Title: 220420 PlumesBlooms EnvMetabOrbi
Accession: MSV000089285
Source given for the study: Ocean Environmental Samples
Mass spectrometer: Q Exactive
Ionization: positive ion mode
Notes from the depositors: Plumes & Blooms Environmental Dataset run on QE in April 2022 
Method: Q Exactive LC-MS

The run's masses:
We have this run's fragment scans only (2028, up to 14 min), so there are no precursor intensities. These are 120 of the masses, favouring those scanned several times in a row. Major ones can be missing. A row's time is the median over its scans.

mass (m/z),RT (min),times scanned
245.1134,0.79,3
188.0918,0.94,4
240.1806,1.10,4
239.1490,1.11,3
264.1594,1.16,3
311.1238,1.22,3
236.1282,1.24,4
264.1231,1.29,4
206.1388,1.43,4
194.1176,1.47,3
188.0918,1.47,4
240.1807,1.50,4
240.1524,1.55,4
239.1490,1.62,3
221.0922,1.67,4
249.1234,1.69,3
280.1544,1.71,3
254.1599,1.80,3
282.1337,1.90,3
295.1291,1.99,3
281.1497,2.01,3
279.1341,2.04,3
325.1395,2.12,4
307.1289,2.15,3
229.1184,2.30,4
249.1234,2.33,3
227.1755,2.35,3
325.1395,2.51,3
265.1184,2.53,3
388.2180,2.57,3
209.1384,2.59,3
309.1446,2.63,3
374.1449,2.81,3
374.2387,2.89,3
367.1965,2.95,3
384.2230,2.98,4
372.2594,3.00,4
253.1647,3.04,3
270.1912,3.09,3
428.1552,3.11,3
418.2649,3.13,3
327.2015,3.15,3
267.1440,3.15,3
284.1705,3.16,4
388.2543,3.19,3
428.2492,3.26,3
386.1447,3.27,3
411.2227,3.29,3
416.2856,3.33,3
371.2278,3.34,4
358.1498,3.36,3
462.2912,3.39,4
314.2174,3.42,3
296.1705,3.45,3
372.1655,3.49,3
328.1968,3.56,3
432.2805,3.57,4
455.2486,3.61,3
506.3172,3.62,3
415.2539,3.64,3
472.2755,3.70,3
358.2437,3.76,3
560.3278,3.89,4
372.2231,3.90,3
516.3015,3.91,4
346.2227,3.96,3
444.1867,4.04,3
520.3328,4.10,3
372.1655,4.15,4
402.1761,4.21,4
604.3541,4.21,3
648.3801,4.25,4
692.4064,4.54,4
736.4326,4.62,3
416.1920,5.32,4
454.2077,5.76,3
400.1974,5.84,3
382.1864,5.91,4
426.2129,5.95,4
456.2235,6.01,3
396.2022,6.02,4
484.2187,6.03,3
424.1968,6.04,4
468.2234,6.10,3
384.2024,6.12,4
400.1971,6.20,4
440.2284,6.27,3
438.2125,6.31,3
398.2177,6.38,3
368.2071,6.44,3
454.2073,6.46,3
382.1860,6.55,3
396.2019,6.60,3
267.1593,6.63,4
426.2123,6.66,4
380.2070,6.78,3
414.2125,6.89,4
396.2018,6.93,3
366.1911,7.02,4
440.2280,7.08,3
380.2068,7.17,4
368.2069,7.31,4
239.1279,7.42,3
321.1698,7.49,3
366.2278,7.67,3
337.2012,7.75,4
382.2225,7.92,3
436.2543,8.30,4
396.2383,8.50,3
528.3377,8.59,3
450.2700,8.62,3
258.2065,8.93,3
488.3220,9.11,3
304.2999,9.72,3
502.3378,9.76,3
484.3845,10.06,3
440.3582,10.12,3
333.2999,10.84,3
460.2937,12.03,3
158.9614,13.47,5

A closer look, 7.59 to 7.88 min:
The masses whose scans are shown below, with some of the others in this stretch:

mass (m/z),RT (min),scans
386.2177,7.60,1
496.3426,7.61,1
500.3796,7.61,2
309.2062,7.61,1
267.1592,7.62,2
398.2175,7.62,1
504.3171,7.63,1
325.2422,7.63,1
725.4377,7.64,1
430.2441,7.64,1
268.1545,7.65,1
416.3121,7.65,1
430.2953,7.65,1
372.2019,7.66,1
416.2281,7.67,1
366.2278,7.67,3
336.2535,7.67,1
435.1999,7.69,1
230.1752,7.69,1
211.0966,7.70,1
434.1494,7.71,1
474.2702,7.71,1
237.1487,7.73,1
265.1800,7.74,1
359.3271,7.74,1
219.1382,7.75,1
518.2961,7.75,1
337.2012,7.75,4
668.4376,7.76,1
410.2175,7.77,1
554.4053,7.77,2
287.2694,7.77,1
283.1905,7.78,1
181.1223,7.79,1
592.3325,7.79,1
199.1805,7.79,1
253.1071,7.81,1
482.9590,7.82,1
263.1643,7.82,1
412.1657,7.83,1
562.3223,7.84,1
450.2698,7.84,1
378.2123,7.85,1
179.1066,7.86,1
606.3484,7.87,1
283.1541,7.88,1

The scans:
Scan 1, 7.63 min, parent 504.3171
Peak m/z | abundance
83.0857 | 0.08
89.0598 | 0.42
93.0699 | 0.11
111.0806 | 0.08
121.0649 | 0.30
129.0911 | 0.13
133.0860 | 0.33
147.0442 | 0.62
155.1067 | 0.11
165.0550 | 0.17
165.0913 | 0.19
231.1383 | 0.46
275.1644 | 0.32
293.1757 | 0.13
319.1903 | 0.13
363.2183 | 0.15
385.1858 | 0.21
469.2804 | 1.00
Ion C25H46NO9+, likely [M+NH4]+ of C25H42O9; structure open.
Assigned peaks: 83.0857 C6H11+; 89.0598 C4H9O2+; 93.0699 C7H9+; 111.0806 C7H11O+; 121.0649 C8H9O+; 129.0911 C7H13O2+; 133.0860 C6H13O3+; 147.0442 C9H7O2+; 155.1067 C9H15O2+; 165.0550 C9H9O3+; 165.0913 C10H13O2+; 231.1383 C15H19O2+; 275.1644 C17H23O3+; 469.2804 C25H41O8+

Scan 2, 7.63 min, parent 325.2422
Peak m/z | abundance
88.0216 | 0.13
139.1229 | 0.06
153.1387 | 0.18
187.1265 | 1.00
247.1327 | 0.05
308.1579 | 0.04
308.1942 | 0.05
Formula candidates: C17H33N4S+, score 0.38. Low-mass fragments fit 153.1387 C9H17N2+, 139.1229 C8H15N2+.

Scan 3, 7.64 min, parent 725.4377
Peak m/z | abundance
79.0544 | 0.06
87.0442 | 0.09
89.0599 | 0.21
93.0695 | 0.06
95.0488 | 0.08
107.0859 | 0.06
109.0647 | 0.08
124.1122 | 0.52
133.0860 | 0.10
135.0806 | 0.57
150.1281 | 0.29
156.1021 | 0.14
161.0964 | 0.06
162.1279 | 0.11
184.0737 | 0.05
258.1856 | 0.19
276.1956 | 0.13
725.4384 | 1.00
Formula candidates: C41H61N2O9+, score 0.33. Low-mass fragments fit 162.1279 C11H16N+, 156.1021 C8H14NO2+, 150.1281 C10H16N+, 135.0806 C9H11O+, 133.0860 C6H13O3+, 124.1122 C8H14N+, 109.0647 C7H9O+, 107.0859 C8H11+, 95.0488 C6H7O+, 93.0695 C7H9+, 89.0599 C4H9O2+, 87.0442 C4H7O2+, 79.0544 C6H7+.

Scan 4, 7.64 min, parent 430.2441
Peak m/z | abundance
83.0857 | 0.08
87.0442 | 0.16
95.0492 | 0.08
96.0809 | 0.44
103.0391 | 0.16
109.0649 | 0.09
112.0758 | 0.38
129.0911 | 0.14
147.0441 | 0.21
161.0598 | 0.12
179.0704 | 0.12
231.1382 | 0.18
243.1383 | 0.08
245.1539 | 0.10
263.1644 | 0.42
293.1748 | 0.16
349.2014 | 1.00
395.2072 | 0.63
Tentative composition C21H36NO8+.
Assigned peaks: 83.0857 C6H11+; 87.0442 C4H7O2+; 95.0492 C6H7O+; 103.0391 C4H7O3+; 109.0649 C7H9O+; 129.0911 C7H13O2+; 147.0441 C9H7O2+; 161.0598 C10H9O2+; 179.0704 C10H11O3+; 231.1382 C15H19O2+; 263.1644 C16H23O3+; 293.1748 C17H25O4+; 349.2014 C20H29O5+; 395.2072 C21H31O7+

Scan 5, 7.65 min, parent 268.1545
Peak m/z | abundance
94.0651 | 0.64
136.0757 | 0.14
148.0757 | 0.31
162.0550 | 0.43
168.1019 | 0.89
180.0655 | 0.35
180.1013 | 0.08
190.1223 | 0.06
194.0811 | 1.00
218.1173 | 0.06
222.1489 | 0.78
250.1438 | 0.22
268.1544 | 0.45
Ion C14H22NO4+, likely [M+H]+ of C14H21NO4; structure open.
Assigned peaks: 94.0651 C6H8N+; 136.0757 C8H10NO+; 148.0757 C9H10NO+; 168.1019 C9H14NO2+; 180.0655 C9H10NO3+; 180.1013 C10H14NO2+; 190.1223 C12H16NO+; 194.0811 C10H12NO3+; 218.1173 C13H16NO2+; 222.1489 C13H20NO2+; 250.1438 C14H20NO3+; 268.1544 precursor

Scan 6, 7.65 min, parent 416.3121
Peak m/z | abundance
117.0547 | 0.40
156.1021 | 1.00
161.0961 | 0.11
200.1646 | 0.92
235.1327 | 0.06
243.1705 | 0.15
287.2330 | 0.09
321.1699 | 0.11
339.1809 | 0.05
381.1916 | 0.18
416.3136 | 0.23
Formula candidates: C21H42N3O5+, score 0.34. Low-mass fragments fit 156.1021 C8H14NO2+, 117.0547 C5H9O3+.

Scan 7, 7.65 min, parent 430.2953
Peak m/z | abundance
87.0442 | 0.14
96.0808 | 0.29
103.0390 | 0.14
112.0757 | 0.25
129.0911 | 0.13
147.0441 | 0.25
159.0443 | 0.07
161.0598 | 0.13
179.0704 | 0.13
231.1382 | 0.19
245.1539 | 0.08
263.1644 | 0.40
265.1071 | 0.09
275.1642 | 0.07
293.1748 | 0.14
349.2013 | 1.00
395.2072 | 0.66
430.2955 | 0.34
Composition C26H40NO4+; not identified further. This scan alone may not settle the call.
Assigned peaks: 87.0442 C4H7O2+; 96.0808 C6H10N+; 103.0390 C4H7O3+; 112.0757 C6H10NO+; 129.0911 C7H13O2+; 147.0441 C9H7O2+; 159.0443 C10H7O2+; 161.0598 C10H9O2+; 179.0704 C10H11O3+; 231.1382 C15H19O2+; 245.1539 C16H21O2+; 263.1644 C16H23O3+; 275.1642 C17H23O3+; 293.1748 C17H25O4+; 430.2955 precursor

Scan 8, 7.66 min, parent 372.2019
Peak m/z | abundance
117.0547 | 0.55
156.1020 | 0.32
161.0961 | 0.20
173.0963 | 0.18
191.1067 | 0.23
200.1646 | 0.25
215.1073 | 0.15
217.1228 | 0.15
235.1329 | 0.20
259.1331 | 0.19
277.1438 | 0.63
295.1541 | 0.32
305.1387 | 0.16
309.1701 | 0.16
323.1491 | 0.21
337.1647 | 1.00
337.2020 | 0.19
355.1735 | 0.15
Composition C18H30NO7+; not identified further.
Assigned peaks: 117.0547 C5H9O3+; 156.1020 C8H14NO2+; 161.0961 C11H13O+; 173.0963 C12H13O+; 191.1067 C12H15O2+; 200.1646 C11H22NO2+; 235.1329 C14H19O3+; 259.1331 C16H19O3+; 277.1438 C16H21O4+; 295.1541 C16H23O5+; 305.1387 C17H21O5+; 309.1701 C17H25O5+; 323.1491 C17H23O6+; 337.1647 C18H25O6+

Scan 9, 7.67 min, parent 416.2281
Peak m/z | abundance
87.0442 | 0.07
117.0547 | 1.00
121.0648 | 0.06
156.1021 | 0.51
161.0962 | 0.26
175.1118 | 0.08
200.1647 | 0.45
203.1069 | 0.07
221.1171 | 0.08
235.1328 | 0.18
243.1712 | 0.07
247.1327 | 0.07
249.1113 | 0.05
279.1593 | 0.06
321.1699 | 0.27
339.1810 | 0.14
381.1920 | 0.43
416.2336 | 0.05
Composition C20H34NO8+; not identified further.
Assigned peaks: 87.0442 C4H7O2+; 117.0547 C5H9O3+; 121.0648 C8H9O+; 156.1021 C8H14NO2+; 161.0962 C11H13O+; 175.1118 C12H15O+; 200.1647 C11H22NO2+; 203.1069 C13H15O2+; 221.1171 C13H17O3+; 235.1328 C14H19O3+; 279.1593 C16H23O4+; 321.1699 C18H25O5+; 339.1810 C18H27O6+; 381.1920 C20H29O7+

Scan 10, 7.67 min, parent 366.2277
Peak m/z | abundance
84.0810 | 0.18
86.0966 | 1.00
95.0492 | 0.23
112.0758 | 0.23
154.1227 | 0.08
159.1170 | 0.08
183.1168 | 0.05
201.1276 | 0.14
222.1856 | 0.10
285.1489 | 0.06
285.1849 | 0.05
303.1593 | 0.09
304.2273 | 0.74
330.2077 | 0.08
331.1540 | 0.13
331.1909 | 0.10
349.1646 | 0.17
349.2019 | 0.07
Composition C20H32NO5+; not identified further.
Assigned peaks: 95.0492 C6H7O+; 154.1227 C9H16NO+; 159.1170 C12H15+; 183.1168 C14H15+; 201.1276 C14H17O+; 222.1856 C14H24NO+; 285.1489 C18H21O3+; 285.1849 C19H25O2+; 303.1593 C18H23O4+; 304.2273 C19H30NO2+; 330.2077 C20H28NO3+; 331.1909 C20H27O4+; 349.2019 C20H29O5+

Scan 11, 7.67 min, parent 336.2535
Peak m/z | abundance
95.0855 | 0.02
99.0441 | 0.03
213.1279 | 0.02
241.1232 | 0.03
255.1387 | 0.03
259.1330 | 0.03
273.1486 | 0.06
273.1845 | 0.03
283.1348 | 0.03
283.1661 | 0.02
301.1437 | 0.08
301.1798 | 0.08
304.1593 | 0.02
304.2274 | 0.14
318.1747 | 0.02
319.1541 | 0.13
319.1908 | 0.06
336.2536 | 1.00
Tentative composition C20H34NO3+.

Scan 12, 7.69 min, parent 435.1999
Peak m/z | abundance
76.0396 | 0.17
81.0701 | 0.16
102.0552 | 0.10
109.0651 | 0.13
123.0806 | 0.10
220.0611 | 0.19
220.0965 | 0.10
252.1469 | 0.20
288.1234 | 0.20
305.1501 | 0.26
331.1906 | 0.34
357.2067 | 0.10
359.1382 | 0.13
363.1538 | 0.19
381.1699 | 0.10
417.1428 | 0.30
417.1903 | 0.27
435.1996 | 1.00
Mass differences fit H2O to 417.1903. Low-mass fragments fit 123.0806 C8H11O+, 109.0651 C7H9O+, 102.0552 C4H8NO2+, 81.0701 C6H9+, 76.0396 C2H6NO2+.

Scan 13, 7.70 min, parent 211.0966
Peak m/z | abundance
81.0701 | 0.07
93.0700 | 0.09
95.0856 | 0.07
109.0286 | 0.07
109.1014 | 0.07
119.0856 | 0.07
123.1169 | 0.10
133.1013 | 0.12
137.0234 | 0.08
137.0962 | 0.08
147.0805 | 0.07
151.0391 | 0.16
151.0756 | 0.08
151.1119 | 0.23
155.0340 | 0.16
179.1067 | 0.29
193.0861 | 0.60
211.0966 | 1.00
Ion C11H15O4+, likely [M+H]+ of C11H14O4; structure open.
Assigned peaks: 81.0701 C6H9+; 93.0700 C7H9+; 95.0856 C7H11+; 109.0286 C6H5O2+; 109.1014 C8H13+; 119.0856 C9H11+; 123.1169 C9H15+; 133.1013 C10H13+; 137.0234 C7H5O3+; 137.0962 C9H13O+; 147.0805 C10H11O+; 151.0391 C8H7O3+; 151.0756 C9H11O2+; 155.0340 C7H7O4+; 193.0861 C11H13O3+; 211.0966 precursor

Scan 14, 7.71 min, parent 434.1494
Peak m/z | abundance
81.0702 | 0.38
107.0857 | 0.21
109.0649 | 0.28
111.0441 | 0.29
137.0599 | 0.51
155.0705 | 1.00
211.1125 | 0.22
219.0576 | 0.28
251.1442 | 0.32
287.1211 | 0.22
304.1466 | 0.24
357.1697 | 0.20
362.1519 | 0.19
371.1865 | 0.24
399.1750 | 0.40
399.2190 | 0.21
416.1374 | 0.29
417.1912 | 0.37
Low-mass fragments fit 155.0705 C8H11O3+, 137.0599 C8H9O2+, 111.0441 C6H7O2+, 109.0649 C7H9O+, 107.0857 C8H11+, 81.0702 C6H9+.

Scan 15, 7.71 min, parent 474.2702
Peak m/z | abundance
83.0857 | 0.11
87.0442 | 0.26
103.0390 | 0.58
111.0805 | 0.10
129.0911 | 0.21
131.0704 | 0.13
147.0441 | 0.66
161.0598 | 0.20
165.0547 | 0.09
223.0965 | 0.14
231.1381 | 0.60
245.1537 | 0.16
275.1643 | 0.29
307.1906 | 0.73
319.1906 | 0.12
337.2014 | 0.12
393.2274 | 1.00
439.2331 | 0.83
Ion C23H40NO9+, likely [M+NH4]+ of C23H36O9; structure open.
Assigned peaks: 83.0857 C6H11+; 87.0442 C4H7O2+; 103.0390 C4H7O3+; 111.0805 C7H11O+; 129.0911 C7H13O2+; 131.0704 C6H11O3+; 147.0441 C9H7O2+; 161.0598 C10H9O2+; 165.0547 C9H9O3+; 223.0965 C12H15O4+; 231.1381 C15H19O2+; 245.1537 C16H21O2+; 307.1906 C18H27O4+; 337.2014 C19H29O5+; 393.2274 C22H33O6+; 439.2331 C23H35O8+

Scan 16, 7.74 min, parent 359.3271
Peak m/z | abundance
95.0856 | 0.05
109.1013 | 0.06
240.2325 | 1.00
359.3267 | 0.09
Tentatively CCCCCCCCCCCC(=O)NCCC[N+](C)(C)CC(O)CO or a related isomer (C20H43N2O3, [M]+).
Assigned peaks: 95.0856 C7H11+; 109.1013 C8H13+; 240.2325 C15H30NO+; 359.3267 precursor

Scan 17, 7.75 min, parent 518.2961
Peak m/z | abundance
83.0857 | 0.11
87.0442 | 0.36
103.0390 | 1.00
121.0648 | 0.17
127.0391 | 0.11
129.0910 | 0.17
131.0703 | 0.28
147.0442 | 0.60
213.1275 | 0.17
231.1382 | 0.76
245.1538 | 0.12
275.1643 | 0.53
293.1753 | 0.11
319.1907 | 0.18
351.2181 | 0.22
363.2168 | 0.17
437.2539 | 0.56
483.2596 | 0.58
Ion C25H44NO10+, likely [M+NH4]+ of C25H40O10; structure open.
Assigned peaks: 83.0857 C6H11+; 87.0442 C4H7O2+; 103.0390 C4H7O3+; 121.0648 C8H9O+; 127.0391 C6H7O3+; 129.0910 C7H13O2+; 131.0703 C6H11O3+; 147.0442 C9H7O2+; 213.1275 C15H17O+; 231.1382 C15H19O2+; 245.1538 C16H21O2+; 275.1643 C17H23O3+; 293.1753 C17H25O4+; 437.2539 C24H37O7+; 483.2596 C25H39O9+

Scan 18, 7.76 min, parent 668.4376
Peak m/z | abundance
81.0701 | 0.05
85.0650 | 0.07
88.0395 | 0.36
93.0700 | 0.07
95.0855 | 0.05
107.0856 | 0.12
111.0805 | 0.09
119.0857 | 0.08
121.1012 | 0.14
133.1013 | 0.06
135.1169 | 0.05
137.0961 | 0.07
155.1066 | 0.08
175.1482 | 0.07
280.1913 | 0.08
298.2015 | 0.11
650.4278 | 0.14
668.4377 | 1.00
Composition C36H62NO10+; not identified further.
Assigned peaks: 81.0701 C6H9+; 85.0650 C5H9O+; 88.0395 C3H6NO2+; 93.0700 C7H9+; 95.0855 C7H11+; 107.0856 C8H11+; 111.0805 C7H11O+; 119.0857 C9H11+; 121.1012 C9H13+; 133.1013 C10H13+; 135.1169 C10H15+; 137.0961 C9H13O+; 155.1066 C9H15O2+; 175.1482 C13H19+; 280.1913 C16H26NO3+; 298.2015 C16H28NO4+; 650.4278 C36H60NO9+; 668.4377 precursor

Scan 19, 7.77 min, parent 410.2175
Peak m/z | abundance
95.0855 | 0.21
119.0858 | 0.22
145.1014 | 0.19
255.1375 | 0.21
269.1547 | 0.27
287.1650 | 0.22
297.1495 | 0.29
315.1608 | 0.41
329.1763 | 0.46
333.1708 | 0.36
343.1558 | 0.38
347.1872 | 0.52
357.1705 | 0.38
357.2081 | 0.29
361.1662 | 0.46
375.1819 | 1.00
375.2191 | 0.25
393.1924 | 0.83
Ion C21H32NO7+, likely [M+NH4]+ of C21H28O7; structure open.
Assigned peaks: 95.0855 C7H11+; 119.0858 C9H11+; 145.1014 C11H13+; 269.1547 C18H21O2+; 287.1650 C18H23O3+; 297.1495 C19H21O3+; 333.1708 C19H25O5+; 357.1705 C21H25O5+; 393.1924 C21H29O7+

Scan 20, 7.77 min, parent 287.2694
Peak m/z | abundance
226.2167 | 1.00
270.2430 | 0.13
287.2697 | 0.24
Ion C16H35N2O2+, likely [M+H]+ of C16H34N2O2; structure open.
Possible structures for C16H34N2O2 [M+H]+ (probability): N-[2-(2-hydroxyethylamino)ethyl]dodecanamide, CCCCCCCCCCCC(=O)NCCNCCO 0.46; other 0.54
Assigned peaks: 226.2167 C14H28NO+; 270.2430 C16H32NO2+; 287.2697 precursor

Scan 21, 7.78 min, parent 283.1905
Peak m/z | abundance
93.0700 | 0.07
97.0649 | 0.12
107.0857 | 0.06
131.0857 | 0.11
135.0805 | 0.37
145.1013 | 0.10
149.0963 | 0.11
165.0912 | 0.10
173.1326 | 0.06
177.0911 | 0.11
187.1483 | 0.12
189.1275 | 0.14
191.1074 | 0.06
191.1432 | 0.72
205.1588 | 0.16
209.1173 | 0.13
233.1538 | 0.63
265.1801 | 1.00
Ion C16H27O4+, likely [M+H]+ of C16H26O4; structure open.
Assigned peaks: 93.0700 C7H9+; 97.0649 C6H9O+; 107.0857 C8H11+; 131.0857 C10H11+; 135.0805 C9H11O+; 145.1013 C11H13+; 149.0963 C10H13O+; 165.0912 C10H13O2+; 173.1326 C13H17+; 187.1483 C14H19+; 189.1275 C13H17O+; 191.1432 C13H19O+; 205.1588 C14H21O+; 209.1173 C12H17O3+; 233.1538 C15H21O2+; 265.1801 C16H25O3+

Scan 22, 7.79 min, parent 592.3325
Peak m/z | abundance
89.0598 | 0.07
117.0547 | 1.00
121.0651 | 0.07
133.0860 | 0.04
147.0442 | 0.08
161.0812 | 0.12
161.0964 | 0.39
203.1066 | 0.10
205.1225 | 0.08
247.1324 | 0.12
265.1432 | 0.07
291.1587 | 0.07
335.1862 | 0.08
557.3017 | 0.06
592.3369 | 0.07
Ion C28H50NO12+, likely [M+NH4]+ of C28H46O12; structure open.
Assigned peaks: 89.0598 C4H9O2+; 117.0547 C5H9O3+; 121.0651 C8H9O+; 133.0860 C6H13O3+; 147.0442 C9H7O2+; 161.0812 C7H13O4+; 161.0964 C11H13O+; 203.1066 C13H15O2+; 205.1225 C13H17O2+; 247.1324 C15H19O3+; 265.1432 C15H21O4+; 291.1587 C17H23O4+; 592.3369 precursor

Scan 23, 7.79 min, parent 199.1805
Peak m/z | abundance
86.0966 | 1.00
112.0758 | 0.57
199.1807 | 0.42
Composition C11H23N2O+; not identified further.
Assigned peaks: 86.0966 C5H12N+; 112.0758 C6H10NO+; 199.1807 precursor

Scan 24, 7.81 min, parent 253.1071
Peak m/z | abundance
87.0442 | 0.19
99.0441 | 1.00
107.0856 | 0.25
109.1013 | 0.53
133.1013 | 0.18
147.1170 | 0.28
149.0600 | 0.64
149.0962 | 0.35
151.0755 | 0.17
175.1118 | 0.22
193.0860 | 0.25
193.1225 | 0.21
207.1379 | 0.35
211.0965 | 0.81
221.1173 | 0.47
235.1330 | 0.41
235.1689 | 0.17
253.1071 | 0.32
Composition C13H17O5+; not identified further. This scan alone may not settle the call.
Assigned peaks: 87.0442 C4H7O2+; 99.0441 C5H7O2+; 107.0856 C8H11+; 109.1013 C8H13+; 133.1013 C10H13+; 147.1170 C11H15+; 149.0600 C9H9O2+; 149.0962 C10H13O+; 151.0755 C9H11O2+; 175.1118 C12H15O+; 193.0860 C11H13O3+; 211.0965 C11H15O4+; 253.1071 precursor

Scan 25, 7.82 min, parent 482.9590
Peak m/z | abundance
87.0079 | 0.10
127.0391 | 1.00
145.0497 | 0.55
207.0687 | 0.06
Low-mass fragments fit 145.0497 C6H9O4+, 127.0391 C6H7O3+, 87.0079 C3H3O3+.

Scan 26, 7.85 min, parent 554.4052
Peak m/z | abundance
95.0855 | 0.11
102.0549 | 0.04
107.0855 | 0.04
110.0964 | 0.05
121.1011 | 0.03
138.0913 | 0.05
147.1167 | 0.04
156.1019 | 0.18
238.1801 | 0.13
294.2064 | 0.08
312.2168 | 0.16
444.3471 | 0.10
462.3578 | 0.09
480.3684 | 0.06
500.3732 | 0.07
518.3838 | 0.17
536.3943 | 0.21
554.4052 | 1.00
Ion C31H56NO7+, likely [M+H]+ of C31H55NO7; structure open.
Assigned peaks: 95.0855 C7H11+; 102.0549 C4H8NO2+; 107.0855 C8H11+; 110.0964 C7H12N+; 121.1011 C9H13+; 138.0913 C8H12NO+; 147.1167 C11H15+; 156.1019 C8H14NO2+; 238.1801 C14H24NO2+; 294.2064 C17H28NO3+; 312.2168 C17H30NO4+; 444.3471 C28H46NO3+; 462.3578 C28H48NO4+; 480.3684 C28H50NO5+; 500.3732 C31H50NO4+; 518.3838 C31H52NO5+; 536.3943 C31H54NO6+; 554.4052 precursor

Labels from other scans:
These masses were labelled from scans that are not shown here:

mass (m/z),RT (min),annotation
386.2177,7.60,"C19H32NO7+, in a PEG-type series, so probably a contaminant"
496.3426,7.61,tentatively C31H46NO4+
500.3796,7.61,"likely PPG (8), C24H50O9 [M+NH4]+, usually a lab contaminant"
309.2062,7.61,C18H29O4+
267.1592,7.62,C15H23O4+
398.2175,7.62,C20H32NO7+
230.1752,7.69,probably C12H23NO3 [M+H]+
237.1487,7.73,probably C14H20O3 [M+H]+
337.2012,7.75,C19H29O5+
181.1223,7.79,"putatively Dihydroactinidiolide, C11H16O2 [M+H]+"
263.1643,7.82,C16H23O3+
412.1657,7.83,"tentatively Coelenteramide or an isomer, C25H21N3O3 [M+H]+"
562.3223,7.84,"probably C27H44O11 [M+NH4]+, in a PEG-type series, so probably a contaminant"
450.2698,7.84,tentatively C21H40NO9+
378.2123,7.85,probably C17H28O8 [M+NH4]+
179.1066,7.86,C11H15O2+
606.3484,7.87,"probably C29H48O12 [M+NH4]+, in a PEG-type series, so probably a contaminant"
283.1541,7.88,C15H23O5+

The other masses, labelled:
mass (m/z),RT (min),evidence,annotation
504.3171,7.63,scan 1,probably C25H42O9 [M+NH4]+
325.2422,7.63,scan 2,unassigned
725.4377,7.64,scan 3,unassigned
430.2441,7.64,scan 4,"tentatively C21H36NO8+, in a PEG-type series, so probably a contaminant"
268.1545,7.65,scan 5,probably C14H21NO4 [M+H]+
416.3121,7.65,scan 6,unassigned
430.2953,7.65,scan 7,probably C26H40NO4+
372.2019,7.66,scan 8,C18H30NO7+
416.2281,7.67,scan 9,C20H34NO8+
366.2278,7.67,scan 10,C20H32NO5+
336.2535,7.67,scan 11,tentatively C20H34NO3+
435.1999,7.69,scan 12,unassigned
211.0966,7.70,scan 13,probably C11H14O4 [M+H]+
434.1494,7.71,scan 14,unassigned
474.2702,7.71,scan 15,"probably C23H36O9 [M+NH4]+, in a PEG-type series, so probably a contaminant"
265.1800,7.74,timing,probably [M+H-H2O]+ of the molecule that gives 283.1905 (C16H26O4)
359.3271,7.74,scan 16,"tentatively CCCCCCCCCCCC(=O)NCCC[N+](C)(C)CC(O)CO or an isomer, C20H43N2O3 [M]+, usually a lab contaminant"
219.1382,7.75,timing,probably [M+H-H2O]+ of the molecule that gives 237.1487 (C14H20O3)
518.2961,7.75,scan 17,"probably C25H40O10 [M+NH4]+, in a PEG-type series, so probably a contaminant"
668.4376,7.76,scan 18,C36H62NO10+
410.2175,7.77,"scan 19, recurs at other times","probably C21H28O7 [M+NH4]+ (perhaps background, or a peak's tail)"
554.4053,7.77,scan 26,probably C31H55NO7 [M+H]+
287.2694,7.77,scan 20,probably C16H34N2O2 [M+H]+
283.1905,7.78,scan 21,probably C16H26O4 [M+H]+
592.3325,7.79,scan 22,probably C28H46O12 [M+NH4]+
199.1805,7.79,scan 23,C11H23N2O+
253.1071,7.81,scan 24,probably C13H17O5+
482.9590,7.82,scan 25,unassigned

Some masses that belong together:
- At 7.73 min, 2 masses probably come from one molecule, C14H20O3: 237.1487 [M+H]+ and 219.1382 [M+H-H2O]+.
- At 7.78 min, 2 masses probably come from one molecule, C16H26O4: 283.1905 [M+H]+ and 265.1800 [M+H-H2O]+.